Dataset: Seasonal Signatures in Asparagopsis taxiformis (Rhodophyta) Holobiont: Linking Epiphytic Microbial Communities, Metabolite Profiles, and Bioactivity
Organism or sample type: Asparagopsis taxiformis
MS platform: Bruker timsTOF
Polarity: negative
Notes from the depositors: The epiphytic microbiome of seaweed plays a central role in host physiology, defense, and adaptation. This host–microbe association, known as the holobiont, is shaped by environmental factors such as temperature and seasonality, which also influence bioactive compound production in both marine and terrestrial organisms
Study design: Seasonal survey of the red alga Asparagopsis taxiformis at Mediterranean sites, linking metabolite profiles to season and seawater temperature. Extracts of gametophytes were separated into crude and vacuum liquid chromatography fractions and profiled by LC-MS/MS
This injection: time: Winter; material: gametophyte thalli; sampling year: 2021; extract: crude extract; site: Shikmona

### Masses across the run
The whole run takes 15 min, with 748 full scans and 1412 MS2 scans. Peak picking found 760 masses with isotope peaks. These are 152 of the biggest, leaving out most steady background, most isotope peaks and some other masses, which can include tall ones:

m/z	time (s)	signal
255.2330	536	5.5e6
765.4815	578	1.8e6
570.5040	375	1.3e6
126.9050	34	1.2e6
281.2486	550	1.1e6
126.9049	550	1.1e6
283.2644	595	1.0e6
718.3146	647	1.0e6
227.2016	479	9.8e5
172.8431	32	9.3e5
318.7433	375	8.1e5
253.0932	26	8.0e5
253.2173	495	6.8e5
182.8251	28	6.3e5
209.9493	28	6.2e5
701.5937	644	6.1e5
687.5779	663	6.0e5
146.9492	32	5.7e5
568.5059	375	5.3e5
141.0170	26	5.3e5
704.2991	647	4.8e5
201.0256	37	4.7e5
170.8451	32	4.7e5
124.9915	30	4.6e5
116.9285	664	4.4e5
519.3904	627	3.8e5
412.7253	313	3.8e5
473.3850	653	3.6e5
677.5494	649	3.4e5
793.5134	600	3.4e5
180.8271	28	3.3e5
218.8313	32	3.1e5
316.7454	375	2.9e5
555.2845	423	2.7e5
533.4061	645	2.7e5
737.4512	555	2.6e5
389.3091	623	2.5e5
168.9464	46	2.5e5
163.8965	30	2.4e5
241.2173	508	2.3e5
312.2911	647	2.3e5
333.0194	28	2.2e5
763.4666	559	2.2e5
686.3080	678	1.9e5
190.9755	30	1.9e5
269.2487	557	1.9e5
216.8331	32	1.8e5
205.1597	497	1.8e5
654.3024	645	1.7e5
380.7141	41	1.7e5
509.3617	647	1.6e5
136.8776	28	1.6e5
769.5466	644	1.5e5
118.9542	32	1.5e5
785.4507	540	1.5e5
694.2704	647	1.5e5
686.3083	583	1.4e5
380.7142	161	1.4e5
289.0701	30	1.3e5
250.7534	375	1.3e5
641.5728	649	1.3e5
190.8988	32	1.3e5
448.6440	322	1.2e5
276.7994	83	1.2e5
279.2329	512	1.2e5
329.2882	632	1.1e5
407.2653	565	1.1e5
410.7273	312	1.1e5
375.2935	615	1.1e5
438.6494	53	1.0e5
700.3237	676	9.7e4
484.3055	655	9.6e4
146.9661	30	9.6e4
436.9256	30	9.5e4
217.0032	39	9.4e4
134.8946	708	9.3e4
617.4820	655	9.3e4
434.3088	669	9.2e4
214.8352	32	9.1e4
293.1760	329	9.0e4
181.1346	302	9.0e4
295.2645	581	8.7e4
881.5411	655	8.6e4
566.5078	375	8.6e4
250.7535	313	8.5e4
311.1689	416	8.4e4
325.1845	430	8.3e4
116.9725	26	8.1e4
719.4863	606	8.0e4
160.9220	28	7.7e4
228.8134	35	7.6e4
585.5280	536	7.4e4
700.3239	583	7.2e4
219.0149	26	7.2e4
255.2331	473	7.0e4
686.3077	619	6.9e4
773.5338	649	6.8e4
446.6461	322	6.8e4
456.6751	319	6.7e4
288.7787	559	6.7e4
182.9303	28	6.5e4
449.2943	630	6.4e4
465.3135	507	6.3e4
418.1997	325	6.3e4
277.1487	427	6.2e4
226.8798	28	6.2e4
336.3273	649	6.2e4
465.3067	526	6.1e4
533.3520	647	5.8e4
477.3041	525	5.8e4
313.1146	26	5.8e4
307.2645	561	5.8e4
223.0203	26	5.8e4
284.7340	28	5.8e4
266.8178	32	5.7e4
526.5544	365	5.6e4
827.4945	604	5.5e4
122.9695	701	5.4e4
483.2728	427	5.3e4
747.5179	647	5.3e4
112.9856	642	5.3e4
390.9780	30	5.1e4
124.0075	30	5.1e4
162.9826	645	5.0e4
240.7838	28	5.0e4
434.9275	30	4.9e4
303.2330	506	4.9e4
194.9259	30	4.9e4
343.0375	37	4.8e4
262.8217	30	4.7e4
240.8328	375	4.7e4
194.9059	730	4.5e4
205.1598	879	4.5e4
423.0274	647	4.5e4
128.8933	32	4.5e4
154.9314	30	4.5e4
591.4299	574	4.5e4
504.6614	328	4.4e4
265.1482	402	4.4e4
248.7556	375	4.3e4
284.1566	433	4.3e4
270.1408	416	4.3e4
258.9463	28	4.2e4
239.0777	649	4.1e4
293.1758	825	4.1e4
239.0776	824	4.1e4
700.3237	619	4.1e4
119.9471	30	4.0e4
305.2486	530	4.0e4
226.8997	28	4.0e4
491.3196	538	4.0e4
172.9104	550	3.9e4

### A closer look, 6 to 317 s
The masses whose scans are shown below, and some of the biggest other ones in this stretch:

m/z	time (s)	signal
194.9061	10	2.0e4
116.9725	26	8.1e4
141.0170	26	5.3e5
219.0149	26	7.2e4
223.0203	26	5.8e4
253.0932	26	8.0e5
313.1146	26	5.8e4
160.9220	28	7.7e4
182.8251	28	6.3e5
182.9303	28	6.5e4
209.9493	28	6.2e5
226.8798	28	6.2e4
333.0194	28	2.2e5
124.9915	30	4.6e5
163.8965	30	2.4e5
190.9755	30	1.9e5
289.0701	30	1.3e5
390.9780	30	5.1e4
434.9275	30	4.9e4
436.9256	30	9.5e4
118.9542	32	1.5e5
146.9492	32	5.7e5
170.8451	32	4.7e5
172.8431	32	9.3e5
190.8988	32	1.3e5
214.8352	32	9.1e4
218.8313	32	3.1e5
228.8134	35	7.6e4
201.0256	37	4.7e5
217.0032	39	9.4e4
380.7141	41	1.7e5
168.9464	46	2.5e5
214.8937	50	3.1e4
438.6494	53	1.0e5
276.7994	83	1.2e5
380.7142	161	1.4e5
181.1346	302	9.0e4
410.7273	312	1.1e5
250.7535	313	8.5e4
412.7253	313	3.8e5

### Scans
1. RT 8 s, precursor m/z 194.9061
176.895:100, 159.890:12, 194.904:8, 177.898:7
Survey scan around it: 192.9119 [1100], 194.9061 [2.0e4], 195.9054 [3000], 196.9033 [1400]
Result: Reads as inorganic or metal-containing ion.

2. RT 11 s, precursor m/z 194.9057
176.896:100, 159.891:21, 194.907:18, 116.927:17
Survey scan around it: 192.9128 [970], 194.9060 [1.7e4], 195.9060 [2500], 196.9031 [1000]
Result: Reads as inorganic or metal-containing ion.

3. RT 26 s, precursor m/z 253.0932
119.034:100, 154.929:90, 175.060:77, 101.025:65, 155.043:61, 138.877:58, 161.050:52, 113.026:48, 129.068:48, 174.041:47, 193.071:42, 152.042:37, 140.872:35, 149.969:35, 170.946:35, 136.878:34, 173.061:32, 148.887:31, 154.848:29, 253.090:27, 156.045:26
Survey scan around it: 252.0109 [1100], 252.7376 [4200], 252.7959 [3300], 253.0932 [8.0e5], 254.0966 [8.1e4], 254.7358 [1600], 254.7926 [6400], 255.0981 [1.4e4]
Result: Composition C9H17O8-; not identified further. Some main peaks are unassigned, so the spectrum may be mixed.

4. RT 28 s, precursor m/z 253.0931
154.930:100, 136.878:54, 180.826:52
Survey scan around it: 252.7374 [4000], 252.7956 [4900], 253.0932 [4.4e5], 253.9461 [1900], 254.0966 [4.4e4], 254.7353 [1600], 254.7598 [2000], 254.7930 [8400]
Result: Best ion formula, uncertain: C9H17O8-. Some main peaks are unassigned, so the spectrum may be mixed.

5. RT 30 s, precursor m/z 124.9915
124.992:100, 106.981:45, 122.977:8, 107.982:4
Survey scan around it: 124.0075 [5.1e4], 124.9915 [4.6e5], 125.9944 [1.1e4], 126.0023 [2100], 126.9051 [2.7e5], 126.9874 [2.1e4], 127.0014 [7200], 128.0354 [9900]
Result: [M-H]- of C2H6O4S, probably Isethionic acid, O=S(=O)(O)CCO.
Structure candidates for C2H6O4S [M-H]-, most likely first:
  Isethionic acid, O=S(=O)(O)CCO (73%)
  something else (27%)
Peak assignments:
  124.992 C2H5O4S- precursor
  106.981 C2H3O3S- (loss of H2O)

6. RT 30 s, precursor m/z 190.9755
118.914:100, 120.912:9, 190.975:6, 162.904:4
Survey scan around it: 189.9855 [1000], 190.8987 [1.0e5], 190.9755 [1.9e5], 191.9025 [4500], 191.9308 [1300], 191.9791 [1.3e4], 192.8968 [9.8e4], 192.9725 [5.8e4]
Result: Best ion formula, uncertain: C6H4ClO5-. Some main peaks are unassigned, so the spectrum may be mixed.

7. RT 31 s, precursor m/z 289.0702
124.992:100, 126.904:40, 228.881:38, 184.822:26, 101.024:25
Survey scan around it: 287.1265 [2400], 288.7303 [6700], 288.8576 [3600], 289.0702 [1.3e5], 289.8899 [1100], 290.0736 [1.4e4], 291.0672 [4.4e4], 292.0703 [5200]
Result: Composition C9H18ClO8-; not identified further. This ion alone may not settle the call. Some main peaks are unassigned, so the spectrum may be mixed.

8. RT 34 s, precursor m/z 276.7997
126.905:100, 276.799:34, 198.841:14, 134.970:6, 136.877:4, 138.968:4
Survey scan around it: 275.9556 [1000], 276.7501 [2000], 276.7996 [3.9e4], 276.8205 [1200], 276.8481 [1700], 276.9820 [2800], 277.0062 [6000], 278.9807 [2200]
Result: Reads as inorganic or metal-containing ion. A better scan would help confirm this.

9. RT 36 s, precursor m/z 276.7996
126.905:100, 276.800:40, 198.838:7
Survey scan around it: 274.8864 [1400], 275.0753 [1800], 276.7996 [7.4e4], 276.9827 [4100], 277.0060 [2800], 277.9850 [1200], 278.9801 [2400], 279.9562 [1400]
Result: Reads as inorganic or metal-containing ion. A better scan would help confirm this.

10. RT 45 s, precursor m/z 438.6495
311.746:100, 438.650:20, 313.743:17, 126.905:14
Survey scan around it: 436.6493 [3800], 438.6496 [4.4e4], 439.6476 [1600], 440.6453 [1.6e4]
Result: Reads as inorganic or metal-containing ion. A better scan would help confirm this.

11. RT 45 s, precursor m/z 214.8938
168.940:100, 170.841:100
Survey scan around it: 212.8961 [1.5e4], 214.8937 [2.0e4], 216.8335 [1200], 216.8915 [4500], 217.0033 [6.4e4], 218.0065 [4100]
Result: Reads as inorganic or metal-containing ion.

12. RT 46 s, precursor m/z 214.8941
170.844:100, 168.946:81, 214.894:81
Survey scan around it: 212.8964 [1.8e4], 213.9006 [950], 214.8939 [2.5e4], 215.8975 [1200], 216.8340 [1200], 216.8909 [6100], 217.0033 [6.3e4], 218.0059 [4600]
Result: Reads as inorganic or metal-containing ion. A better scan would help confirm this.

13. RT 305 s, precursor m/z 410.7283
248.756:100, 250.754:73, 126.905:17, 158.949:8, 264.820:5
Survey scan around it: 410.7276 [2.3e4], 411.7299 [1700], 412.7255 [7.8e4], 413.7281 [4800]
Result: Reads as inorganic or metal-containing ion.

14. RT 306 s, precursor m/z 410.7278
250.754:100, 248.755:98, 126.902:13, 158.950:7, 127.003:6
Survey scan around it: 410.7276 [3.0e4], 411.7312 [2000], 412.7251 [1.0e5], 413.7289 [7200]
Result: Reads as inorganic or metal-containing ion.

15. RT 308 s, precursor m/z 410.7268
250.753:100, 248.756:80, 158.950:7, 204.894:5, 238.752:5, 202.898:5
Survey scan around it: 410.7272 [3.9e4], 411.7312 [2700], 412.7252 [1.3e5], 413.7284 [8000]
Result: Reads as inorganic or metal-containing ion.

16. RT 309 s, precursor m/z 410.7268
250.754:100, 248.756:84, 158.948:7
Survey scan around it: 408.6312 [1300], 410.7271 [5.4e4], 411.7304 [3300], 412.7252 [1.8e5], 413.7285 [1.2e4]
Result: Reads as inorganic or metal-containing ion.

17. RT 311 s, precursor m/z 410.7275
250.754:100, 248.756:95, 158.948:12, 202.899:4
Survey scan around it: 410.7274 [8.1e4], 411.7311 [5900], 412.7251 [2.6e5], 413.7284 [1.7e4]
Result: Reads as inorganic or metal-containing ion.

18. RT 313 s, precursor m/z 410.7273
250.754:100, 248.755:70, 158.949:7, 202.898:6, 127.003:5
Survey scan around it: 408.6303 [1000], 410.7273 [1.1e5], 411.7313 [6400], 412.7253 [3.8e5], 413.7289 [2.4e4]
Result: Reads as inorganic or metal-containing ion.

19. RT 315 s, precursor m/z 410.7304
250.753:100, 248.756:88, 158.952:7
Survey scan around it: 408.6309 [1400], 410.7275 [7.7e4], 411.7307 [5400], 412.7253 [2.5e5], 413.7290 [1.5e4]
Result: Reads as inorganic or metal-containing ion.

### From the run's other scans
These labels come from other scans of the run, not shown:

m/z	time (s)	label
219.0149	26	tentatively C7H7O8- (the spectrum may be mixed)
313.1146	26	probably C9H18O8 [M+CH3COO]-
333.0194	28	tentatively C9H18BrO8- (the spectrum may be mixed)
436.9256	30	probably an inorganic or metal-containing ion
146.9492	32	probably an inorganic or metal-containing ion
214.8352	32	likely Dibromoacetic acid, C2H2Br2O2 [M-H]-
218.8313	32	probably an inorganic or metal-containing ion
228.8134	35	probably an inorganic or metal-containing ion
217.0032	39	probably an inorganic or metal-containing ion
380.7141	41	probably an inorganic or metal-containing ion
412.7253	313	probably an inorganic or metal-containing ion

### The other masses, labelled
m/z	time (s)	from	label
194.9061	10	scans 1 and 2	probably an inorganic or metal-containing ion
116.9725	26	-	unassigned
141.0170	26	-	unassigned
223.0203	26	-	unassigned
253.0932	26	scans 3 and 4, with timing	probably [M-H]- of the molecule that gives 313.1146 (C9H18O8)
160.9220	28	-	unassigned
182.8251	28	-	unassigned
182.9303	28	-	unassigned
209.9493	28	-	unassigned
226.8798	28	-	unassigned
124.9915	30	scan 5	likely Isethionic acid, C2H6O4S [M-H]-
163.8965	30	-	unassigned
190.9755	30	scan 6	tentatively C6H4ClO5- (the spectrum may be mixed)
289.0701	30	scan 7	probably C9H18ClO8- (the spectrum may be mixed)
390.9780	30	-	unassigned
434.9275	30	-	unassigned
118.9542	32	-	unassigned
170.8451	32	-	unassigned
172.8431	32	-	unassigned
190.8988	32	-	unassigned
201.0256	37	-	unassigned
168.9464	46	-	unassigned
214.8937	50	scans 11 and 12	probably an inorganic or metal-containing ion
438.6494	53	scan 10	probably an inorganic or metal-containing ion
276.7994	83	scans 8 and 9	probably an inorganic or metal-containing ion
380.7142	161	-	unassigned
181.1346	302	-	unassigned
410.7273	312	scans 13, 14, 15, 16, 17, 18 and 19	probably an inorganic or metal-containing ion
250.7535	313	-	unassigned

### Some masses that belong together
- At 26 s, 2 masses probably come from one molecule, C9H18O8: 313.1146 [M+CH3COO]- and 253.0932 [M-H]-.